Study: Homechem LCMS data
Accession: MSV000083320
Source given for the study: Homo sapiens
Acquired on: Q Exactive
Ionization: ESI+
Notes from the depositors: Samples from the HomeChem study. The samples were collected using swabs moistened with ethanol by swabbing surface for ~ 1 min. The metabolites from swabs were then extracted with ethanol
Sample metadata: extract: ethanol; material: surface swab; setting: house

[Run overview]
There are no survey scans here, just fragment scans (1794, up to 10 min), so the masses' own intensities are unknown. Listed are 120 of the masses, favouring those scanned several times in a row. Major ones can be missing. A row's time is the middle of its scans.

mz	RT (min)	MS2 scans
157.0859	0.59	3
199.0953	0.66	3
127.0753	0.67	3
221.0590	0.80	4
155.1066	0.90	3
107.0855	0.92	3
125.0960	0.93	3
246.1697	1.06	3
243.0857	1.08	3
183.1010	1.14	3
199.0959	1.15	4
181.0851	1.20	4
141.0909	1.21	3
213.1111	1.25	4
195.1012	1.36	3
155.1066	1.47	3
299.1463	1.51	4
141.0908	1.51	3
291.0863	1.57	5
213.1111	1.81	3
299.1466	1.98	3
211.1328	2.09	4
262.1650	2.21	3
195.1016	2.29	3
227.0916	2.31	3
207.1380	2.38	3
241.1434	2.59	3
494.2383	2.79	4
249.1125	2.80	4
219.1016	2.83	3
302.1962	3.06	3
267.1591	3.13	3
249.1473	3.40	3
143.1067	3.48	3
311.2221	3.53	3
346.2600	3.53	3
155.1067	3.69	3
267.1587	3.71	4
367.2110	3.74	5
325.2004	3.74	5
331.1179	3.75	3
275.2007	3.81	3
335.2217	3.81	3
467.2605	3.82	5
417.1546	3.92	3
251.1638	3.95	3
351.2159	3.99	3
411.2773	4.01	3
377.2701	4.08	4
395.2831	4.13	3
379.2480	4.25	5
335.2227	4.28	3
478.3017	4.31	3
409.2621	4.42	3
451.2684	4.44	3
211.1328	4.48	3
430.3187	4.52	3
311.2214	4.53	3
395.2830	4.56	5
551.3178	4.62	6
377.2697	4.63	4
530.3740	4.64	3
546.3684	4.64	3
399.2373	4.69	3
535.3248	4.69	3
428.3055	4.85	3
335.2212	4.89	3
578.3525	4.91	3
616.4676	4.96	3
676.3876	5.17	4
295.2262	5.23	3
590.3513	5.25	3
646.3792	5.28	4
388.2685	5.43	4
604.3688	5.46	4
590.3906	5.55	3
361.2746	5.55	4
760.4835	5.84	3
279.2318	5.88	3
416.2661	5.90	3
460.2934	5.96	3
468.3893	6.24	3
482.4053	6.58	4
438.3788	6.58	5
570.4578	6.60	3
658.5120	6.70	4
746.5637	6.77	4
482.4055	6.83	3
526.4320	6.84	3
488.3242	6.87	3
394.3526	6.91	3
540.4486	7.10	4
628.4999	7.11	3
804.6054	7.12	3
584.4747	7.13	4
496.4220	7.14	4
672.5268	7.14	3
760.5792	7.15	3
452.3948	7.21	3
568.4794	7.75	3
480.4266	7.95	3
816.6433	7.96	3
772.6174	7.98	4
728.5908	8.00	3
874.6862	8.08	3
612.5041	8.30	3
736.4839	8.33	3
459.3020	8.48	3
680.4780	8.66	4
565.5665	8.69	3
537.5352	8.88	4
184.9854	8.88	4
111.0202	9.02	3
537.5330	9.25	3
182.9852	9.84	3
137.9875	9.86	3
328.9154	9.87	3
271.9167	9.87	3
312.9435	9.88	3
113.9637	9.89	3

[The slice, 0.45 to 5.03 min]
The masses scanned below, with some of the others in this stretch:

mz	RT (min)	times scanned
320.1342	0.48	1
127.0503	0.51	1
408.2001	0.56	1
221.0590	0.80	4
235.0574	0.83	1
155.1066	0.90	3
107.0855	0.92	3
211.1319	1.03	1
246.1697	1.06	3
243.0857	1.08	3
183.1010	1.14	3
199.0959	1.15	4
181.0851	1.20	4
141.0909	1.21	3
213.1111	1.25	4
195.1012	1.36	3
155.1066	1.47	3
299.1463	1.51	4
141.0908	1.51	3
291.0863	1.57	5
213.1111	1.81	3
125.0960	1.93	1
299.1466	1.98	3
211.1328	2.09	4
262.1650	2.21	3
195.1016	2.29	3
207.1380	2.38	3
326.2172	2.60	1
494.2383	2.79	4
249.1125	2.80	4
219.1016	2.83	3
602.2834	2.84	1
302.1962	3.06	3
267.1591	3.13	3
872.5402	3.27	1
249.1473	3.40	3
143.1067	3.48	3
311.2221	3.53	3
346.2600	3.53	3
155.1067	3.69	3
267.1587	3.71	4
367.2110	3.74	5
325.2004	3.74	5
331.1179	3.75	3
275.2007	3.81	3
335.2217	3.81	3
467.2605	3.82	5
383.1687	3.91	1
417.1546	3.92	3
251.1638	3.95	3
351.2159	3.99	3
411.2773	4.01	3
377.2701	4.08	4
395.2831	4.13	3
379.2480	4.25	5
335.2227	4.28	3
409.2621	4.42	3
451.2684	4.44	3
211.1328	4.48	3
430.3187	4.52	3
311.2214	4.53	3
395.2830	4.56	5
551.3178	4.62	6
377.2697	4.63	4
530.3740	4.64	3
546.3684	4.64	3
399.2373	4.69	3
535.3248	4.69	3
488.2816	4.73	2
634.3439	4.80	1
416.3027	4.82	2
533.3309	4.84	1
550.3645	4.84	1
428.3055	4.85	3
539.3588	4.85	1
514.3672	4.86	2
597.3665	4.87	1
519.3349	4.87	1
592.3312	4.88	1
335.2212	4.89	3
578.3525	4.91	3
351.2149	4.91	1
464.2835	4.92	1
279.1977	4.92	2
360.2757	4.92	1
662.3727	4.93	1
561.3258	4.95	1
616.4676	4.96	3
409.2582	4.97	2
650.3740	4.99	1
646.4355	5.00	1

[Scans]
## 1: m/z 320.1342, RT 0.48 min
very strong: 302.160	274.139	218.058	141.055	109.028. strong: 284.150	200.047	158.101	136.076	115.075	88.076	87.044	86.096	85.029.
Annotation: Composition C13H22NO8+; not identified further. Confidence 0.93. Class: Organooxygen compounds. This scan alone may not settle the call.
Peak assignments:
- 85.029 C4H5O2+
- 87.044 C4H7O2+
- 109.028 C6H5O2+
- 115.075 C6H11O2+
- 141.055 C7H9O3+
- 200.047 C12H8O3+•

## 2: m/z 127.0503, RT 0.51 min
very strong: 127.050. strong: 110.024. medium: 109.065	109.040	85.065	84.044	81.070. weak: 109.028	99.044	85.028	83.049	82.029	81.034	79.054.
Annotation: Ion C5H7N2O2+, likely [M+H]+ of C5H6N2O2; structure open. This scan alone may not settle the call. Confidence 0.92.
Peak assignments:
- 82.029 C4H4NO+ (CH3NO lost)
- 84.044 C4H6NO+ (HNCO lost)
- 85.028 C4H5O2+ (CH2N2 lost)
- 109.040 C5H5N2O+ (H2O lost)
- 110.024 C5H4NO2+ (NH3 lost)
- 127.050 C5H7N2O2+ precursor
Structure candidates for C5H6N2O2 [M+H]+, most likely first:
- Thymine, Cc1cnc(O)nc1O, p=0.25
- something else, p=0.75

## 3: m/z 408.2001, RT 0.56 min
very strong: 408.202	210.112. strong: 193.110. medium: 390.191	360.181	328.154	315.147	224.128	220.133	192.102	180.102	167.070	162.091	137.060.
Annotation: Tentative formulas, best first: C21H30NO7+ 0.77. Top candidate: [M+H]+ of C21H29NO7. Assuming C21H30NO7+: fragment formulas: 390.191 C21H28NO6+, 360.181 C20H26NO5+, 328.154 C19H22NO4+, 224.128 C12H18NO3+, 220.133 C13H18NO2+, 210.112 C11H16NO3+, 192.102 C11H14NO2+, 180.102 C10H14NO2+, 167.070 C9H11O3+, 162.091 C10H12NO+, 137.060 C8H9O2+. Mass differences fit H2O to 390.191.

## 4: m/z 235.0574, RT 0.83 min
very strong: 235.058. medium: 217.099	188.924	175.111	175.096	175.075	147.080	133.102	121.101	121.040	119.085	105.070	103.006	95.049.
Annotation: Tentative composition C10H12NaO5+. This ion alone may not settle the call.

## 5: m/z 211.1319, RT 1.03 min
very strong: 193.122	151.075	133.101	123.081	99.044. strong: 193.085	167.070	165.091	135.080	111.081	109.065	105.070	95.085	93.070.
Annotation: Ion C12H19O3+, likely [M+H]+ of C12H18O3; structure open. Confidence 0.78.
Peak assignments:
- 93.070 C7H9+
- 95.085 C7H11+
- 99.044 C5H7O2+
- 105.070 C8H9+
- 109.065 C7H9O+
- 111.081 C7H11O+
- 123.081 C8H11O+ (C4H8O2 lost)
- 133.101 C10H13+ (C2H6O3 lost)
- 135.080 C9H11O+ (C3H8O2 lost)
- 151.075 C9H11O2+ (C3H8O lost)
- 165.091 C10H13O2+ (C2H6O lost)
- 167.070 C9H11O3+ (C3H8 lost)
- 193.122 C12H17O2+ (H2O lost)

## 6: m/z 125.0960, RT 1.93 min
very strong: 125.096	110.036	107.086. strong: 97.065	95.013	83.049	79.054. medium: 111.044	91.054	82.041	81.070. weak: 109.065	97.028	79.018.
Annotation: Ion C8H13O+, likely [M+H]+ of C8H12O; structure open. Confidence 0.77.
Peak assignments:
- 79.054 C6H7+ (C2H6O lost)
- 81.070 C6H9+ (C2H4O lost)
- 83.049 C5H7O+ (C3H6 lost)
- 91.054 C7H7+
- 97.065 C6H9O+ (C2H4 lost)
- 107.086 C8H11+ (H2O lost)
- 109.065 C7H9O+ (CH4 lost)
- 125.096 C8H13O+ precursor
Structure candidates for C8H12O [M+H]+, most likely first:
- 2,4-dimethylcyclohex-2-en-1-one, CC1=CC(C)CCC1=O, p=0.03
- 3,4-dimethylcyclohex-2-en-1-one, CC1=CC(=O)CCC1C, p=0.03
- 1-(5-methylcyclopenten-1-yl)ethanone, CC(=O)C1=CCCC1C, p=0.03
- 2,3-Dimethyl-2-cyclohexen-1-one, CC1=C(C)C(=O)CCC1, p=0.03
- something else, p=0.88

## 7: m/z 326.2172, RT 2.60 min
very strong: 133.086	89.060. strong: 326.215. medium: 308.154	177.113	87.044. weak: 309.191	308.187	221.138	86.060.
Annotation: Ion C14H32NO7+, likely [M+NH4]+ of C14H28O7; structure open. Confidence 0.90.
Peak assignments:
- 87.044 C4H7O2+
- 89.060 C4H9O2+
- 133.086 C6H13O3+
- 177.113 C8H17O4+
- 326.215 C14H32NO7+ precursor
Structure candidates, most likely first:
- 21-Crown-7, C1COCCOCCOCCOCCOCCOCCO1 as [M+NH4]+, p=0.45
- C=COCCOCCOCCOCCOCCOCCO as [M+NH4]+, p=0.12
- 2-methyl-1,3,6,9,12,15,18-heptaoxacycloicosane, CC1OCCOCCOCCOCCOCCOCCO1 as [M+NH4]+, p=0.07
- NCCOCCOCCOCCOCCOCCOCCO as [M+H]+, p=0.03
- something else, p=0.33

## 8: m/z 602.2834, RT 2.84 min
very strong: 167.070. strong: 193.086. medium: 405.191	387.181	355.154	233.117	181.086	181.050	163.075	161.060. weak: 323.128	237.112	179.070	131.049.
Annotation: Tentative formulas, best first: C32H41N3NaO7+ 0.10.

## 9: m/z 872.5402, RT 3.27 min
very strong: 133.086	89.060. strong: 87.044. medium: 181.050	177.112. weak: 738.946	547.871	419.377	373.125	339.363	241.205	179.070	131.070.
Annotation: [M+NH4]+ of C38H78O20, probably OCCOCCOCCOCCOCCOCCOCCOCCOCCOCCOCCOCCOCCOCCOCCOCCOCCOCCOCCO. Confidence 0.72. Class: Organooxygen compounds.
Peak assignments:
- 87.044 C4H7O2+
- 89.060 C4H9O2+ from *CCOCCO
- 131.070 C6H11O3+
- 133.086 C6H13O3+ from *CCOCCOCCO
- 177.112 C8H17O4+ from *CCOCCOCCOCCO
- 179.070 C10H11O3+
- 181.050 C9H9O4+
Structure candidates for C38H78O20 [M+NH4]+, most likely first:
- OCCOCCOCCOCCOCCOCCOCCOCCOCCOCCOCCOCCOCCOCCOCCOCCOCCOCCOCCO, p=0.72
- something else, p=0.28

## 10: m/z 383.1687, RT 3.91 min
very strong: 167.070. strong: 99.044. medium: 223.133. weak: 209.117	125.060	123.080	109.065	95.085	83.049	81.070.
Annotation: Tentative composition C19H27O8+. The call may need more than this one scan. Confidence 0.54.
Peak assignments:
- 81.070 C6H9+
- 99.044 C5H7O2+
- 109.065 C7H9O+
- 167.070 C9H11O3+
- 223.133 C13H19O3+

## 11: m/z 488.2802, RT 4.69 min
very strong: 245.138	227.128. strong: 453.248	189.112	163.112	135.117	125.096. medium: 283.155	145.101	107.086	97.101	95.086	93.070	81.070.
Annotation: Low-mass fragments fit 163.112 C11H15O+, 145.101 C11H13+, 135.117 C10H15+, 125.096 C8H13O+, 107.086 C8H11+, 97.101 C7H13+, 95.086 C7H11+, 93.070 C7H9+, 81.070 C6H9+.

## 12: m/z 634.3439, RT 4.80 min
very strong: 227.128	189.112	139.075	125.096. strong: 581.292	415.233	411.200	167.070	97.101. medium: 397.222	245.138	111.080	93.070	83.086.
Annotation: Tentative composition C30H52NO13+. Confidence 0.69.
Peak assignments:
- 83.086 C6H11+
- 93.070 C7H9+
- 97.101 C7H13+
- 111.080 C7H11O+
- 125.096 C8H13O+
- 139.075 C8H11O2+
- 167.070 C9H11O3+
- 189.112 C9H17O4+
- 227.128 C12H19O4+
- 245.138 C12H21O5+
- 397.222 C21H33O7+
- 411.200 C21H31O8+
- 415.233 C21H35O8+

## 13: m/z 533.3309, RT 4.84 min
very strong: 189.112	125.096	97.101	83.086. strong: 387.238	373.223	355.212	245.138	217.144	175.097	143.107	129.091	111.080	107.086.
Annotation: Tentative composition C27H49O10+.
Peak assignments:
- 83.086 C6H11+
- 97.101 C7H13+
- 107.086 C8H11+
- 111.080 C7H11O+
- 125.096 C8H13O+
- 129.091 C7H13O2+
- 143.107 C8H15O2+
- 175.097 C8H15O4+
- 189.112 C9H17O4+
- 217.144 C11H21O4+
- 245.138 C12H21O5+
- 355.212 C19H31O6+
- 373.223 C19H33O7+
- 387.238 C20H35O7+

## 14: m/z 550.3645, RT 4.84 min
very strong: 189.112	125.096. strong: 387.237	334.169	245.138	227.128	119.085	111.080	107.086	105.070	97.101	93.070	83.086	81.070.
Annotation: Low-mass fragments fit 125.096 C8H13O+, 119.085 C9H11+, 111.080 C7H11O+, 107.086 C8H11+, 105.070 C8H9+, 97.101 C7H13+, 93.070 C7H9+, 83.086 C6H11+, 81.070 C6H9+.

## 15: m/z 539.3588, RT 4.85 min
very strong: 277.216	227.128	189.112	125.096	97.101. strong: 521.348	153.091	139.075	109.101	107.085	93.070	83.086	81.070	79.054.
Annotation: Tentative composition C30H51O8+. This scan alone may not settle the call. Confidence 0.84.
Peak assignments:
- 79.054 C6H7+
- 81.070 C6H9+
- 83.086 C6H11+
- 93.070 C7H9+
- 97.101 C7H13+
- 107.085 C8H11+
- 109.101 C8H13+
- 125.096 C8H13O+
- 139.075 C8H11O2+
- 153.091 C9H13O2+
- 189.112 C9H17O4+
- 227.128 C12H19O4+
- 277.216 C18H29O2+
- 521.348 C30H49O7+ (H2O lost)

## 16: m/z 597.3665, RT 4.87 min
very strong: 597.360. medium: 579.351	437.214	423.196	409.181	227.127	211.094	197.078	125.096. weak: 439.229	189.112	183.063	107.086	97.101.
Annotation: Low-mass fragments fit 125.096 C8H13O+, 107.086 C8H11+, 97.101 C7H13+.

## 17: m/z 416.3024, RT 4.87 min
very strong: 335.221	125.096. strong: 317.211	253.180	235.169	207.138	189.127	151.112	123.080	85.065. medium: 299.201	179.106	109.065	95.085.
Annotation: Low-mass fragments fit 151.112 C10H15O+, 125.096 C8H13O+, 123.080 C8H11O+, 109.065 C7H9O+, 95.085 C7H11+, 85.065 C5H9O+.

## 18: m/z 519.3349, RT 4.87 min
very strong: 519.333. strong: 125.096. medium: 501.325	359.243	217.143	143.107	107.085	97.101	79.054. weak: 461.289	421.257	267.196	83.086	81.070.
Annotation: Tentative formulas, best first: C27H51O7S+ 0.48. Mass differences fit H2O to 501.325. Low-mass fragments fit 143.107 C8H15O2+, 125.096 C8H13O+, 107.085 C8H11+, 97.101 C7H13+, 83.086 C6H11+, 81.070 C6H9+, 79.054 C6H7+.

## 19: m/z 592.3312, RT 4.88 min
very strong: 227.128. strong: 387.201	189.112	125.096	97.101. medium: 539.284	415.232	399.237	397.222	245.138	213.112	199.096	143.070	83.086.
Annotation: Tentative composition C28H50NO12+.
Peak assignments:
- 83.086 C6H11+
- 97.101 C7H13+
- 125.096 C8H13O+
- 143.070 C7H11O3+
- 189.112 C9H17O4+
- 199.096 C10H15O4+
- 213.112 C11H17O4+
- 227.128 C12H19O4+
- 245.138 C12H21O5+
- 387.201 C19H31O8+
- 397.222 C21H33O7+
- 399.237 C21H35O7+
- 415.232 C21H35O8+
- 539.284 C28H43O10+ (2 H2O + NH3 lost)

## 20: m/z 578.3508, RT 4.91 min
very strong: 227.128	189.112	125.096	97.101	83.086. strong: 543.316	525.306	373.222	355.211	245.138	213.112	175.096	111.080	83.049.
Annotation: Tentative composition C28H52NO11+.
Peak assignments:
- 83.049 C5H7O+
- 83.086 C6H11+
- 97.101 C7H13+
- 111.080 C7H11O+
- 125.096 C8H13O+
- 175.096 C8H15O4+
- 189.112 C9H17O4+
- 213.112 C11H17O4+
- 227.128 C12H19O4+
- 245.138 C12H21O5+
- 355.211 C19H31O6+
- 373.222 C19H33O7+
- 525.306 C28H45O9+ (2 H2O + NH3 lost)
- 543.316 C28H47O10+ (H2O + NH3 lost)

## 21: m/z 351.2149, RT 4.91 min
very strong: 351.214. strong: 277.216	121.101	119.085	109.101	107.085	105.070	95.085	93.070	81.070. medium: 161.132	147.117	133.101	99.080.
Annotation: Tentative composition C18H32NaO5+. Confidence 0.58.
Peak assignments:
- 81.070 C6H9+
- 93.070 C7H9+
- 95.085 C7H11+
- 99.080 C6H11O+
- 105.070 C8H9+
- 107.085 C8H11+
- 109.101 C8H13+
- 119.085 C9H11+
- 121.101 C9H13+
- 133.101 C10H13+
- 147.117 C11H15+
- 161.132 C12H17+
- 277.216 C18H29O2+
- 351.214 C18H32NaO5+ precursor

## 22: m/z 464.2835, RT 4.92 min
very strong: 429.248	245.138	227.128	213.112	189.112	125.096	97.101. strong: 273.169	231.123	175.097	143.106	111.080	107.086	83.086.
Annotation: Tentative composition C22H42NO9+.
Peak assignments:
- 83.086 C6H11+
- 97.101 C7H13+
- 107.086 C8H11+
- 111.080 C7H11O+
- 125.096 C8H13O+
- 143.106 C8H15O2+
- 175.097 C8H15O4+
- 189.112 C9H17O4+
- 213.112 C11H17O4+
- 227.128 C12H19O4+
- 231.123 C11H19O5+
- 245.138 C12H21O5+
- 273.169 C14H25O5+
- 429.248 C22H37O8+ (H2O + NH3 lost)

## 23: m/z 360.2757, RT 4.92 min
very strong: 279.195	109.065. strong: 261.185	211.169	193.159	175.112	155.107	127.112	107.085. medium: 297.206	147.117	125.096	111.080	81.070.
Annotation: Low-mass fragments fit 155.107 C9H15O2+, 147.117 C11H15+, 127.112 C8H15O+, 125.096 C8H13O+, 111.080 C7H11O+, 109.065 C7H9O+, 107.085 C8H11+, 81.070 C6H9+.

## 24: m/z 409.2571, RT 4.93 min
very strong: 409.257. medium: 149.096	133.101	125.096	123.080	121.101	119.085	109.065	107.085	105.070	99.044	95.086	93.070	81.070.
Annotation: Tentative composition C23H37O6+. This scan alone may not settle the call. Confidence 0.86.
Peak assignments:
- 81.070 C6H9+
- 93.070 C7H9+
- 95.086 C7H11+
- 99.044 C5H7O2+
- 105.070 C8H9+
- 107.085 C8H11+
- 109.065 C7H9O+
- 119.085 C9H11+
- 121.101 C9H13+
- 123.080 C8H11O+
- 125.096 C8H13O+
- 133.101 C10H13+
- 149.096 C10H13O+
- 409.257 C23H37O6+ precursor

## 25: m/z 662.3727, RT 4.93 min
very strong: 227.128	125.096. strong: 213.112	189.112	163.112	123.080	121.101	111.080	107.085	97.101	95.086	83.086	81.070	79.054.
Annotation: Tentative composition C32H56NO13+. Confidence 0.78.
Peak assignments:
- 79.054 C6H7+
- 81.070 C6H9+
- 83.086 C6H11+
- 95.086 C7H11+
- 97.101 C7H13+
- 107.085 C8H11+
- 111.080 C7H11O+
- 121.101 C9H13+
- 123.080 C8H11O+
- 125.096 C8H13O+
- 163.112 C11H15O+
- 189.112 C9H17O4+
- 213.112 C11H17O4+
- 227.128 C12H19O4+

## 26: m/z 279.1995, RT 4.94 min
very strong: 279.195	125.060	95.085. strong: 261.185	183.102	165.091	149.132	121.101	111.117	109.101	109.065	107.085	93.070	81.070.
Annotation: Unassigned.

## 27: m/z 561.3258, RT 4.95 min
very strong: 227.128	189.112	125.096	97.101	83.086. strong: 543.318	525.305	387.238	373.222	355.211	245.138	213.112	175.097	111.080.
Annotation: Tentative composition C28H49O11+.
Peak assignments:
- 83.086 C6H11+
- 97.101 C7H13+
- 111.080 C7H11O+
- 125.096 C8H13O+
- 175.097 C8H15O4+
- 189.112 C9H17O4+
- 213.112 C11H17O4+
- 227.128 C12H19O4+
- 245.138 C12H21O5+
- 355.211 C19H31O6+
- 373.222 C19H33O7+
- 387.238 C20H35O7+
- 525.305 C28H45O9+ (2 H2O lost)
- 543.318 C28H47O10+ (H2O lost)

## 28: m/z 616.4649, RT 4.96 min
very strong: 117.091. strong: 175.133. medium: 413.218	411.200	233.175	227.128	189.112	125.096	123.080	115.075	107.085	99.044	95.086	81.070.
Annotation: Tentatively PPG (10), CC(O)COC(C)COC(C)COC(C)COC(C)COC(C)COC(C)COC(C)COC(C)COC(C)CO (C30H62O11, [M+NH4]+). Confidence 0.68.
Peak assignments:
- 81.070 C6H9+
- 95.086 C7H11+
- 99.044 C5H7O2+
- 107.085 C8H11+
- 115.075 C6H11O2+
- 117.091 C6H13O2+
- 123.080 C8H11O+
- 125.096 C8H13O+
- 175.133 C9H19O3+
- 189.112 C9H17O4+
- 227.128 C12H19O4+
- 233.175 C12H25O4+
Structure candidates for C30H62O11 [M+NH4]+, most likely first:
- PPG (10), CC(O)COC(C)COC(C)COC(C)COC(C)COC(C)COC(C)COC(C)COC(C)COC(C)CO, p=0.68
- CC(O)COC(C)COC(C)COC(C)COC(C)COCC(C)OCC(C)OCC(C)OCC(C)OCC(C)O, p=0.07
- something else, p=0.25

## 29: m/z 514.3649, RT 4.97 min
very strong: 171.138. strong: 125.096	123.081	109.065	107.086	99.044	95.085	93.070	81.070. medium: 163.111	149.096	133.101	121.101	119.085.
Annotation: Tentative formulas, best first: C28H53NO5P+ 0.28. Low-mass fragments fit 171.138 C10H19O2+, 163.111 C11H15O+, 149.096 C10H13O+, 133.101 C10H13+, 125.096 C8H13O+, 123.081 C8H11O+, 121.101 C9H13+, 119.085 C9H11+, 109.065 C7H9O+, 107.086 C8H11+, 99.044 C5H7O2+, 95.085 C7H11+, 93.070 C7H9+, 81.070 C6H9+.

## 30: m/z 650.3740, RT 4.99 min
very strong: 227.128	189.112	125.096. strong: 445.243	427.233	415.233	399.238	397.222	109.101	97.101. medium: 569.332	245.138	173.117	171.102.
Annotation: Tentative composition C31H56NO13+.
Peak assignments:
- 97.101 C7H13+
- 109.101 C8H13+
- 125.096 C8H13O+
- 171.102 C9H15O3+
- 173.117 C9H17O3+
- 189.112 C9H17O4+
- 227.128 C12H19O4+
- 245.138 C12H21O5+
- 397.222 C21H33O7+
- 399.238 C21H35O7+
- 415.233 C21H35O8+
- 427.233 C22H35O8+
- 445.243 C22H37O9+
- 569.332 C30H49O10+

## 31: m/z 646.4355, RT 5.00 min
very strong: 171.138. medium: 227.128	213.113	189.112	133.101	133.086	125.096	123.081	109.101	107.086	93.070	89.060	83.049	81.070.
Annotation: Tentative formulas, best first: C30H64NO13+ 0.08. Low-mass fragments fit 171.138 C10H19O2+, 133.101 C10H13+, 133.086 C6H13O3+, 125.096 C8H13O+, 123.081 C8H11O+, 109.101 C8H13+, 107.086 C8H11+, 93.070 C7H9+, 89.060 C4H9O2+, 83.049 C5H7O+, 81.070 C6H9+. Often a marker: 89.060 (polyethylene glycol unit); isomers are possible.

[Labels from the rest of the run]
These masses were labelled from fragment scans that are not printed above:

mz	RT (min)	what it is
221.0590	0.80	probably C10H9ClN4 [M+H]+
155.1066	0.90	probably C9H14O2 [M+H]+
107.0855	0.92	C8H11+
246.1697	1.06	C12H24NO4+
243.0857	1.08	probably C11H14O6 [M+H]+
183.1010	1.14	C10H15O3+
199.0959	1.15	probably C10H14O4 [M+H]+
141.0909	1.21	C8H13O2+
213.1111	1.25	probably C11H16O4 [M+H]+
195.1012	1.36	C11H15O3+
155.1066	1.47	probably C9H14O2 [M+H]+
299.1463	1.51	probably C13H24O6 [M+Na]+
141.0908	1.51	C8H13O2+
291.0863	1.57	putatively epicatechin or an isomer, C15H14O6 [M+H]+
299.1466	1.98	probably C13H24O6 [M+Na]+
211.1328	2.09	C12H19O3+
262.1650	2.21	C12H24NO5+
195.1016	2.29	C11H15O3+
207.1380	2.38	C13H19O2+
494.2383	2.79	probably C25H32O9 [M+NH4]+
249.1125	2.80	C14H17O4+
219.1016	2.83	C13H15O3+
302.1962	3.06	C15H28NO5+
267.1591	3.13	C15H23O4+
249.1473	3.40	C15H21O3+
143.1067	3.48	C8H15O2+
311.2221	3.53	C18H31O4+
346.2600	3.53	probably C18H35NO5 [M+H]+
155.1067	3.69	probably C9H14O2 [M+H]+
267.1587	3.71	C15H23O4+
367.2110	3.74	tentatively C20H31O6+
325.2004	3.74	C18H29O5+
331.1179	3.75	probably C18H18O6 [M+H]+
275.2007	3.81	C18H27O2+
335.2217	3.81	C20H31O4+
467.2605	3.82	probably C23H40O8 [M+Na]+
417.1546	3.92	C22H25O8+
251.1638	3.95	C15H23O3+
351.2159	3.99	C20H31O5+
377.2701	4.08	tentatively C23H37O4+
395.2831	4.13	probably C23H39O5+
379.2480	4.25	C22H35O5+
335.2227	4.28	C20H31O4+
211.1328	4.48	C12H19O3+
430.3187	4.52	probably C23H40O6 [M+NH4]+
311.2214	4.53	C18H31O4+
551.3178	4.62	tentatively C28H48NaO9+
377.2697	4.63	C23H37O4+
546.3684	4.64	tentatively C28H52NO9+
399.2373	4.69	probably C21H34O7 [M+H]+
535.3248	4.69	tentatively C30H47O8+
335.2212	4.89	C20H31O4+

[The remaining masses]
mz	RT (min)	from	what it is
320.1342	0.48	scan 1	probably C13H22NO8+
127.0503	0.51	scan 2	probably C5H6N2O2 [M+H]+
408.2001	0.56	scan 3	unknown
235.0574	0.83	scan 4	tentatively C10H12NaO5+
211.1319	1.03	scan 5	probably C12H18O3 [M+H]+
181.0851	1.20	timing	probably [M+H-H2O]+ of the molecule that gives 199.0959 (C10H14O4)
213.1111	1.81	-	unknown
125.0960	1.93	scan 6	probably C8H12O [M+H]+
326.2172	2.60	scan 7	probably C14H28O7 [M+NH4]+
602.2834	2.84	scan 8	unknown
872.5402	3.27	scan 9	likely OCCOCCOCCOCCOCCOCCOCCOCCOCCOCCOCCOCCOCCOCCOCCOCCOCCOCCOCCO, C38H78O20 [M+NH4]+, usually a lab contaminant
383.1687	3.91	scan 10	tentatively C19H27O8+
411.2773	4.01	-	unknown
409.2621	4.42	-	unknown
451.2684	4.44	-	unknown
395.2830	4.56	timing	probably [M+H-H2O]+ of the molecule that gives 430.3187 (C23H40O6)
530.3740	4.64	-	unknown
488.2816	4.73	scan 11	unknown
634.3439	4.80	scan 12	tentatively C30H52NO13+
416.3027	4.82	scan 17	unknown
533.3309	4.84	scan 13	tentatively C27H49O10+
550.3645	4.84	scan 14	unknown
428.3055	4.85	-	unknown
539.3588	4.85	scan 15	tentatively C30H51O8+
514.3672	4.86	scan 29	unknown
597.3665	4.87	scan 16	unknown
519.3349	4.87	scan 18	unknown
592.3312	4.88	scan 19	tentatively C28H50NO12+
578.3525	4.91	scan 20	tentatively C28H52NO11+
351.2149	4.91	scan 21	tentatively C18H32NaO5+
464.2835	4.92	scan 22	tentatively C22H42NO9+
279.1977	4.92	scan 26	unknown
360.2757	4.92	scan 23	unknown
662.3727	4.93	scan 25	tentatively C32H56NO13+
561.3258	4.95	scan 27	tentatively C28H49O11+
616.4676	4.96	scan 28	tentatively PPG (10), C30H62O11 [M+NH4]+, usually a lab contaminant
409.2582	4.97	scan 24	tentatively C23H37O6+
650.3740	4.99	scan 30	tentatively C31H56NO13+
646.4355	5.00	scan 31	unknown

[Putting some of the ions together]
- At 1.15 min, 2 masses probably come from one molecule, C10H14O4: 199.0959 [M+H]+ and 181.0851 [M+H-H2O]+.
- At 4.52 min, 2 masses probably come from one molecule, C23H40O6: 430.3187 [M+NH4]+ and 395.2830 [M+H-H2O]+.